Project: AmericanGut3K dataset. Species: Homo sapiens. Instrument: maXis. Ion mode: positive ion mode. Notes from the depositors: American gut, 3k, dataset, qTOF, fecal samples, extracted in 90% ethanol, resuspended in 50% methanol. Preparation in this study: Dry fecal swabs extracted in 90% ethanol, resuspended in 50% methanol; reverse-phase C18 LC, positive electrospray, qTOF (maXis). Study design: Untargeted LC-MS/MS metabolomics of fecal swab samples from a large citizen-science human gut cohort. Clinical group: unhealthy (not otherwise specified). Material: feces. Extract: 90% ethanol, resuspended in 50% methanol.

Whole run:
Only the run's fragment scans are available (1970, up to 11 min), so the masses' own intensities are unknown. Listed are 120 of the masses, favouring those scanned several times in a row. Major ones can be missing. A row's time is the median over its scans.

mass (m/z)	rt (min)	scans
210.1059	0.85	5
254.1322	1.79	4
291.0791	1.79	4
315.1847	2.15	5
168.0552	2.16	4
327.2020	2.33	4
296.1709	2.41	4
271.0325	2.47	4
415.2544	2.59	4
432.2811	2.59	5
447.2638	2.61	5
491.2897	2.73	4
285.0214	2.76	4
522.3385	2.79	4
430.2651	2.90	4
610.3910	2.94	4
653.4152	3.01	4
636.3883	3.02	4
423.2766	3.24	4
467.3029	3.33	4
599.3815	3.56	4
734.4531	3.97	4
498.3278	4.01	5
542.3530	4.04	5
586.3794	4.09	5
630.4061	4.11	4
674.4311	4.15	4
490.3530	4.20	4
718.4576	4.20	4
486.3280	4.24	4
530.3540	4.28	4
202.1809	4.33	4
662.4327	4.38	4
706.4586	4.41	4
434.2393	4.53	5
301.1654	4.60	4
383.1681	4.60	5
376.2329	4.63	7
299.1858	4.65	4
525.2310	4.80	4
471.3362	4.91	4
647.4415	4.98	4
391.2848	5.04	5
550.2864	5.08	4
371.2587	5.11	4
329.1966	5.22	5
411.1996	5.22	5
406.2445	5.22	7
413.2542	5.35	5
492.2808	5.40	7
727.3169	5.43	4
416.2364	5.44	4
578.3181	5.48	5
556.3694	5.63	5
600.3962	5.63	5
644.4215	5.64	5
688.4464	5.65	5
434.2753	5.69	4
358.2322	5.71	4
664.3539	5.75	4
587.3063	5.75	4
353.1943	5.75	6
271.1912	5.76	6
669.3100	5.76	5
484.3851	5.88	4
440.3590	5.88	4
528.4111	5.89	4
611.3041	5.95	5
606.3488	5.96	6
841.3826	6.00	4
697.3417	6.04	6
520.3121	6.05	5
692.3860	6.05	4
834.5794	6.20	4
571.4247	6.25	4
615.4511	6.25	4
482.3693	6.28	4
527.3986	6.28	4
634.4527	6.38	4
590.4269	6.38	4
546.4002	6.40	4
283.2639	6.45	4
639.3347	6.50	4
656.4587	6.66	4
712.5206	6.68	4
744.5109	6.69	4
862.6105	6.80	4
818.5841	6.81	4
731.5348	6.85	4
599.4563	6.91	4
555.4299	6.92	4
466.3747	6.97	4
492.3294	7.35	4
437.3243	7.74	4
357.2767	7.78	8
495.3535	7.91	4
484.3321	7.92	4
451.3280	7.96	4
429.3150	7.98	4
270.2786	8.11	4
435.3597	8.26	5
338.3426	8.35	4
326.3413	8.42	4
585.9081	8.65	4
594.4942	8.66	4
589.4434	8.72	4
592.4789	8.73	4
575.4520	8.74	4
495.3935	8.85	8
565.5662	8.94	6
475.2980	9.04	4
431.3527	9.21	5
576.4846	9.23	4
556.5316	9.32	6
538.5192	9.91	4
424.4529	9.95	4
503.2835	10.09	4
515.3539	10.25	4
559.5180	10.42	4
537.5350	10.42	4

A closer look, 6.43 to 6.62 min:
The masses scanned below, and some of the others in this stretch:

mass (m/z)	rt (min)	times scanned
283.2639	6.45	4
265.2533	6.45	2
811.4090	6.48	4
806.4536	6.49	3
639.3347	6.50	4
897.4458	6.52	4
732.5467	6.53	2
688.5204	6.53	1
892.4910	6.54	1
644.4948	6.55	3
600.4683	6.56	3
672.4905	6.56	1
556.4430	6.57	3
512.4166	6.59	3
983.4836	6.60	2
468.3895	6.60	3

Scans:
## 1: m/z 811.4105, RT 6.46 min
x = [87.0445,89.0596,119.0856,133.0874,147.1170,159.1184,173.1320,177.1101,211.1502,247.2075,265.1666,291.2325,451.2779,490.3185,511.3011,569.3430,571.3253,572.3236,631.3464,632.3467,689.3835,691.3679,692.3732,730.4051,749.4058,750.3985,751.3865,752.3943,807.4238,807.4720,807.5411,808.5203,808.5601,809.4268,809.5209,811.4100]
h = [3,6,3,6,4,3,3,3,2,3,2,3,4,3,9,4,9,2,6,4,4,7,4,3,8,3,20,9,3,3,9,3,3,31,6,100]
Tentative composition C39H64NaO16+. A better scan would help confirm this.
Peak formulas, by exact mass:
811.4100 = precursor
751.3865 = C37H60NaO14+
749.4058 = C38H62NaO13+
631.3464 = C33H52NaO10+
571.3253 = C31H48NaO8+
569.3430 = C32H50NaO7+
511.3011 = C29H44NaO6+
291.2325 = C19H31O2+
173.1320 = C13H17+
147.1170 = C11H15+
119.0856 = C9H11+
89.0596 = C4H9O2+
87.0445 = C4H7O2+

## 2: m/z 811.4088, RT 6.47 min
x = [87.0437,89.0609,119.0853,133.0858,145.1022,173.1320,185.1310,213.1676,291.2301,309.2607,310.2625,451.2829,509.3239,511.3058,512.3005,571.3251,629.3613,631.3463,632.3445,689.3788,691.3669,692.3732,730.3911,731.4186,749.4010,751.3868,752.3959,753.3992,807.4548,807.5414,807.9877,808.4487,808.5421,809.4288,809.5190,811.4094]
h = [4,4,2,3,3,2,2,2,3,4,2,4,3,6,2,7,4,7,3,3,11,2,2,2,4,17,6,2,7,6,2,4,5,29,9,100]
Tentative composition C41H63O16+. A better scan would help confirm this.

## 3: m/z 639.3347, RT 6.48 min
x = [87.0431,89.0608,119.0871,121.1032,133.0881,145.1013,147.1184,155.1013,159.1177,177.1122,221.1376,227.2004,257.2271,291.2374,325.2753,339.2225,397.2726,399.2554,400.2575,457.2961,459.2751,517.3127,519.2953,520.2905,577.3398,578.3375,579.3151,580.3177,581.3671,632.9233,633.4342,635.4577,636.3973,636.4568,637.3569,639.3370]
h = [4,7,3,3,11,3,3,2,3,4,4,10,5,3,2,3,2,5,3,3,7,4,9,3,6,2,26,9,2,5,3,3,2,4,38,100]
Tentative composition C31H52NaO12+. A better scan would help confirm this.

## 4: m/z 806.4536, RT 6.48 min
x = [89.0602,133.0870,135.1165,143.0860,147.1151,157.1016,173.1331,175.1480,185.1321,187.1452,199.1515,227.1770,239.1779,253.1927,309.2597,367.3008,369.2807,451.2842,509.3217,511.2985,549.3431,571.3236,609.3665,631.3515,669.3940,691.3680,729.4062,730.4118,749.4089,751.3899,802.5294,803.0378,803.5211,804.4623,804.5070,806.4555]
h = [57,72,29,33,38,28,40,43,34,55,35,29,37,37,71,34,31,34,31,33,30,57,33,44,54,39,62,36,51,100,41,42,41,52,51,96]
Tentative composition C39H68NO16+. A better scan would help confirm this.

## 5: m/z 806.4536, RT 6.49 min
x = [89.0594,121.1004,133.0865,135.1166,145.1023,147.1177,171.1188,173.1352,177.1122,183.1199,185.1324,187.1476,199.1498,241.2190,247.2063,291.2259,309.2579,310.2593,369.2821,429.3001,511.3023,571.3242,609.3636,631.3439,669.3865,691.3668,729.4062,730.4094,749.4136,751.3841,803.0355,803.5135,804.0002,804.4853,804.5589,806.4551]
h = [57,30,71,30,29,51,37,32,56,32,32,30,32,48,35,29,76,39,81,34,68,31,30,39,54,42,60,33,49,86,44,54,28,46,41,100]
Tentative composition C39H68NO16+. A better scan would help confirm this.
Peak formulas, by exact mass:
806.4551 = precursor
749.4136 = C36H63NO15+•
730.4094 = C37H62O14+•
729.4062 = C37H61O14+
691.3668 = C37H55O12+
609.3636 = C33H53O10+
429.3001 = C27H41O4+
309.2579 = C23H33+
247.2063 = C17H27O+
187.1476 = C14H19+
185.1324 = C14H17+
135.1166 = C10H15+
121.1004 = C9H13+
89.0594 = C4H9O2+

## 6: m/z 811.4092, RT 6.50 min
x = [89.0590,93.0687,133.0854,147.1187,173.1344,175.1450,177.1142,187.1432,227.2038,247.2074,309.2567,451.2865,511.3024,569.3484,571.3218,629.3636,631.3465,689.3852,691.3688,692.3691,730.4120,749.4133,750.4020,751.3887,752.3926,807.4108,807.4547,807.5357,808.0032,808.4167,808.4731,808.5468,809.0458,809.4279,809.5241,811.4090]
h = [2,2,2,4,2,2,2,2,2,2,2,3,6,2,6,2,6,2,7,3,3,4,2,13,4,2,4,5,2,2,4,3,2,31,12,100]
Tentative composition C39H64NaO16+. A better scan would help confirm this.

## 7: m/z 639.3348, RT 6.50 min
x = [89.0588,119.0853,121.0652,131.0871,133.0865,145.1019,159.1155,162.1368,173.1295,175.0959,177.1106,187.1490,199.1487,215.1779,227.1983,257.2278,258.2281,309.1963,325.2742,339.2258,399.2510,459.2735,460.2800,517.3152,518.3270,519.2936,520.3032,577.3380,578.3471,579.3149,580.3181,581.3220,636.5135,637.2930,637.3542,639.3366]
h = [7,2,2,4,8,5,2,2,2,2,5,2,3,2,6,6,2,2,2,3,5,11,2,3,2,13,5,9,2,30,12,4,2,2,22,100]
Tentative composition C31H52NaO12+. A better scan would help confirm this.
Peak formulas, by exact mass:
639.3366 = precursor
520.3032 = C29H44O8+•
459.2735 = C25H40NaO6+
399.2510 = C23H36NaO4+
325.2742 = C20H37O3+
199.1487 = C15H19+
175.0959 = C8H15O4+
159.1155 = C12H15+
145.1019 = C11H13+
121.0652 = C8H9O+
119.0853 = C9H11+
89.0588 = C4H9O2+

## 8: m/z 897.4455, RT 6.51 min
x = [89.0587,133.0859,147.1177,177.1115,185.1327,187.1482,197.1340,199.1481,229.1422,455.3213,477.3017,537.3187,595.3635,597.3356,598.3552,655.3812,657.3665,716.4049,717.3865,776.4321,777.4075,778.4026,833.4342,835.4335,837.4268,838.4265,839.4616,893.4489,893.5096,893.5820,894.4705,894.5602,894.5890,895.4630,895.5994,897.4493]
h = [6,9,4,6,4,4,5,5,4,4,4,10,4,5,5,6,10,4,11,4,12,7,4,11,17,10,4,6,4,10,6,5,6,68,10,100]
Tentative composition C43H70NaO18+. A better scan would help confirm this.

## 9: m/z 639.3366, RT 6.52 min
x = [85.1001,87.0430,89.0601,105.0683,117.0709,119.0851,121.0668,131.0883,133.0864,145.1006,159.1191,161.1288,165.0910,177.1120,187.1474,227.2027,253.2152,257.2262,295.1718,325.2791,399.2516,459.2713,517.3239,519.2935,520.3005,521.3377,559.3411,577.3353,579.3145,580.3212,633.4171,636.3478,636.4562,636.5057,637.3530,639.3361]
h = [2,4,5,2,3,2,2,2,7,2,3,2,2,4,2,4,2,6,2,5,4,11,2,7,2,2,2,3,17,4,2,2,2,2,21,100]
Tentative composition C31H52NaO12+. A better scan would help confirm this.
Peak formulas, by exact mass:
639.3361 = precursor
577.3353 = C30H50NaO9+
517.3239 = C23H49O12+
459.2713 = C25H40NaO6+
399.2516 = C23H36NaO4+
257.2262 = C19H29+
253.2152 = C16H29O2+
187.1474 = C14H19+
165.0910 = C10H13O2+
145.1006 = C11H13+
119.0851 = C9H11+
89.0601 = C4H9O2+
87.0430 = C4H7O2+
85.1001 = C6H13+
Candidates for C31H52O12 [M+Na]+, with the chance of each:
7% CCCCCCCCCCCCCC(=O)OCC(O)CC1OC(COC(C)=O)C(OC(C)=O)C(OC(C)=O)C1OC(C)=O
3% CCCCCC(C=CC1C(OC(C)=O)CC(OC2OC(CO)C(O)C(O)C2O)C1CCCCCCC(=O)OC)OC(C)=O (in silico)
90% not listed

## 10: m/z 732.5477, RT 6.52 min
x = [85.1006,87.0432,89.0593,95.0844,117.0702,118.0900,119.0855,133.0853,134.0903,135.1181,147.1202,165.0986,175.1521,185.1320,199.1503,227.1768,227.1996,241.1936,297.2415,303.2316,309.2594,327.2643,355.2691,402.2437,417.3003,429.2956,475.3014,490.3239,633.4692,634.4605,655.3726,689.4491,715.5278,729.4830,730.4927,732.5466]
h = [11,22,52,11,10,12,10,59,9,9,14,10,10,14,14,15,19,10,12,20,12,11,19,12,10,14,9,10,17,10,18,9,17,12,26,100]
Tentative composition C36H78NO13+.

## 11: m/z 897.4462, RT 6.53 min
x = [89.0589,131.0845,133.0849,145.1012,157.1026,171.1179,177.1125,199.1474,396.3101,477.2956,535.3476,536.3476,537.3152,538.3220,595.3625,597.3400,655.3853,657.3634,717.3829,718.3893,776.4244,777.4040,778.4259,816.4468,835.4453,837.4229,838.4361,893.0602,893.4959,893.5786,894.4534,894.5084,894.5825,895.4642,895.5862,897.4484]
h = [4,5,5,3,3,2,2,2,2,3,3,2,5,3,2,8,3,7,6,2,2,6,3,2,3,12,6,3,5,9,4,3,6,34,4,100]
Tentative composition C43H70NaO18+. A better scan would help confirm this.
Peak formulas, by exact mass:
897.4484 = precursor
838.4361 = C43H66O16+•
837.4229 = C41H66NaO16+
835.4453 = C42H68NaO15+
717.3829 = C37H58NaO12+
597.3400 = C33H50NaO8+
537.3152 = C31H46NaO6+
477.2956 = C29H42NaO4+
199.1474 = C15H19+
145.1012 = C11H13+
131.0845 = C10H11+
89.0589 = C4H9O2+

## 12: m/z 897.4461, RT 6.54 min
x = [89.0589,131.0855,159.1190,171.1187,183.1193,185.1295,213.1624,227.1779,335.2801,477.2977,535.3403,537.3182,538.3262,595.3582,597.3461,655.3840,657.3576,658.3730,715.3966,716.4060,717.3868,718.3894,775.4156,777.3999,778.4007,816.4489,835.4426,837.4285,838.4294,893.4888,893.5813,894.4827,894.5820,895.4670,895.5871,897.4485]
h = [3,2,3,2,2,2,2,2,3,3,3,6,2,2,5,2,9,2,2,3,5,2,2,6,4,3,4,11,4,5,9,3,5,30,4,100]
Tentative composition C43H70NaO18+. A better scan would help confirm this.
Peak formulas, by exact mass:
897.4485 = precursor
837.4285 = C43H65O16+
835.4426 = C42H68NaO15+
778.4007 = C37H62O17+•
715.3966 = C38H60NaO11+
657.3576 = C35H54NaO10+
595.3582 = C34H52NaO7+
537.3182 = C31H46NaO6+
535.3403 = C32H48NaO5+
335.2801 = C18H39O5+
213.1624 = C16H21+
131.0855 = C10H11+
89.0589 = C4H9O2+

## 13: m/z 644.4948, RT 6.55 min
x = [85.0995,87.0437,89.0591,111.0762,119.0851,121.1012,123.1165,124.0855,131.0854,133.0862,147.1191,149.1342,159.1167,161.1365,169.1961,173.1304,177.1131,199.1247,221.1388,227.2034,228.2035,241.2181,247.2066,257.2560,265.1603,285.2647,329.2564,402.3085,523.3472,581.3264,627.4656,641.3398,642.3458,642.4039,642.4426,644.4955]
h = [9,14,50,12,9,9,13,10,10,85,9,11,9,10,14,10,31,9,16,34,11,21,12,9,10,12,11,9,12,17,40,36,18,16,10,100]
Likely CCCCCCCCCCCCOCCOCCOCCOCCOCCOCCOCCOCCOCCOCCO or a close isomer (C32H66O11, [M+NH4]+).

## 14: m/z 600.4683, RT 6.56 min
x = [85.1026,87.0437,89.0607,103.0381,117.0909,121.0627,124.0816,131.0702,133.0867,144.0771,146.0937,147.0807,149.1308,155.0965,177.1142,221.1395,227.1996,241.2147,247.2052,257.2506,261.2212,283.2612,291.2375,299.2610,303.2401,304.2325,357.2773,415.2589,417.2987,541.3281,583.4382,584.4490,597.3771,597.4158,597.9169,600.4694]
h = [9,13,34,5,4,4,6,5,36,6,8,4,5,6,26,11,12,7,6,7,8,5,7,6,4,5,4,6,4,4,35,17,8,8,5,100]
The ion is C30H66NO10+. A better scan would help confirm this.

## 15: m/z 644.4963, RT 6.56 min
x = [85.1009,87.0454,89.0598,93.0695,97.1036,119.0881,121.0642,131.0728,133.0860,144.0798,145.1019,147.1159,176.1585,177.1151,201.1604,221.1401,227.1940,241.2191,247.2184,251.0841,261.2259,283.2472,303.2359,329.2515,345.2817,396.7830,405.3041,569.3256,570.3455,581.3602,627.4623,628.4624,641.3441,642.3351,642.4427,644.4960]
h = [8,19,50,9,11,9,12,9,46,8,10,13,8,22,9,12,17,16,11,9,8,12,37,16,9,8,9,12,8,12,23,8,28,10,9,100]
Tentative composition C32H70NO11+.

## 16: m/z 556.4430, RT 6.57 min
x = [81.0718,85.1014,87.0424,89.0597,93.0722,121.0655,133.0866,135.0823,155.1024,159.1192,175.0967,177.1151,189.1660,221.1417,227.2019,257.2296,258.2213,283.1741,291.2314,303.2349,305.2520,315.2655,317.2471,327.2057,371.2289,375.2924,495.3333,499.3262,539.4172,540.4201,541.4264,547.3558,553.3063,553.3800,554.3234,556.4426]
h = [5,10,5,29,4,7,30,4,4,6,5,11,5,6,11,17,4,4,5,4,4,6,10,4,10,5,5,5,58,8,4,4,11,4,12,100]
C28H62NO9+; most likely C28H58O9 as [M+NH4]+. No structure assigned. Likely class: Organooxygen compounds.
Peak formulas, by exact mass:
556.4426 = precursor
539.4172 = C28H59O9+
371.2289 = C16H35O9+
291.2314 = C19H31O2+
283.1741 = C12H27O7+
258.2213 = C18H28N+
175.0967 = C8H15O4+
121.0655 = C8H9O+
89.0597 = C4H9O2+
85.1014 = C6H13+
Candidates for C28H58O9 [M+NH4]+, with the chance of each:
49% Octaethylene glycol monododecyl ether, CCCCCCCCCCCCOCCOCCOCCOCCOCCOCCOCCOCCO
51% not listed

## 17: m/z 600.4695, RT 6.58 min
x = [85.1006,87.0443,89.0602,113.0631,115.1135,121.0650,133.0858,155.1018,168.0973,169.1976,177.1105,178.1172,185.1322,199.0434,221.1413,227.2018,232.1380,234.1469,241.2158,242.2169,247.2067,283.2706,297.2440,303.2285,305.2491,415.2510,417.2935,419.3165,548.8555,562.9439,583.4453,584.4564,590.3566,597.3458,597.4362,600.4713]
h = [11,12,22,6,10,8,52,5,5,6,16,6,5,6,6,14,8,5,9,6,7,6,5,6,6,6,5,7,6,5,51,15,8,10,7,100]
Tentatively Polidocanol, CCCCCCCCCCCCOCCOCCOCCOCCOCCOCCOCCOCCOCCO or a related isomer (C30H62O10, [M+NH4]+).

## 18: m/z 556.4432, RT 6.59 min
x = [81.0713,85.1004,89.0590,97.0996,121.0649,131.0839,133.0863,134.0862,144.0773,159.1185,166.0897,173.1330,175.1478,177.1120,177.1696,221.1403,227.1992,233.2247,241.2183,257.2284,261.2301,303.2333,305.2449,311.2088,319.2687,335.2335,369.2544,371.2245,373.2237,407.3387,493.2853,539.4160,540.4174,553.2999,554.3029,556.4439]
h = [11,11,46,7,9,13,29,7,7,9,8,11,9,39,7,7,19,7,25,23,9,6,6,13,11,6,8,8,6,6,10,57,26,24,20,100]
C28H62NO9+; most likely C28H58O9 as [M+NH4]+. No structure assigned. A better scan would help confirm this.
Peak formulas, by exact mass:
556.4439 = precursor
539.4160 = C28H59O9+
407.3387 = C25H45NO3+•
371.2245 = C16H35O9+
305.2449 = C20H33O2+
233.2247 = C17H29+
227.1992 = C14H27O2+
221.1403 = C13H19NO2+•
175.1478 = C13H19+
173.1330 = C13H17+
121.0649 = C8H9O+
89.0590 = C4H9O2+
85.1004 = C6H13+
Candidates for C28H58O9 [M+NH4]+, with the chance of each:
40% Octaethylene glycol monododecyl ether, CCCCCCCCCCCCOCCOCCOCCOCCOCCOCCOCCOCCO
60% not listed

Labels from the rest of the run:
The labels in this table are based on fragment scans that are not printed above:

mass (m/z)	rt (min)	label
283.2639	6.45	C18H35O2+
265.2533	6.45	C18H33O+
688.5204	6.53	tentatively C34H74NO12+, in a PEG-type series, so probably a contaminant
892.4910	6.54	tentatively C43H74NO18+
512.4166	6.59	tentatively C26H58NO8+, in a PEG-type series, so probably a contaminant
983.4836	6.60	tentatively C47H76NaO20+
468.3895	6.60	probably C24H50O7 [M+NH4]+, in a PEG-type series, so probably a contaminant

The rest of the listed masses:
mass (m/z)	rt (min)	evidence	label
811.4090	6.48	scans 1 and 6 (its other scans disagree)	tentatively C39H64NaO16+
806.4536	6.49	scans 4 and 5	tentatively C39H68NO16+
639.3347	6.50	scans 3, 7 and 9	tentatively C31H52NaO12+
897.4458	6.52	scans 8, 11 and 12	tentatively C43H70NaO18+
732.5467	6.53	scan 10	tentatively C36H78NO13+, in a PEG-type series, so probably a contaminant
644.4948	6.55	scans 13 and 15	likely CCCCCCCCCCCCOCCOCCOCCOCCOCCOCCOCCOCCOCCOCCO or an isomer, C32H66O11 [M+NH4]+, usually a lab contaminant
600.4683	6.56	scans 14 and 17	tentatively Polidocanol or an isomer, C30H62O10 [M+NH4]+, usually a lab contaminant
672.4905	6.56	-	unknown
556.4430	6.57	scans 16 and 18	probably C28H58O9 [M+NH4]+, in a PEG-type series, so probably a contaminant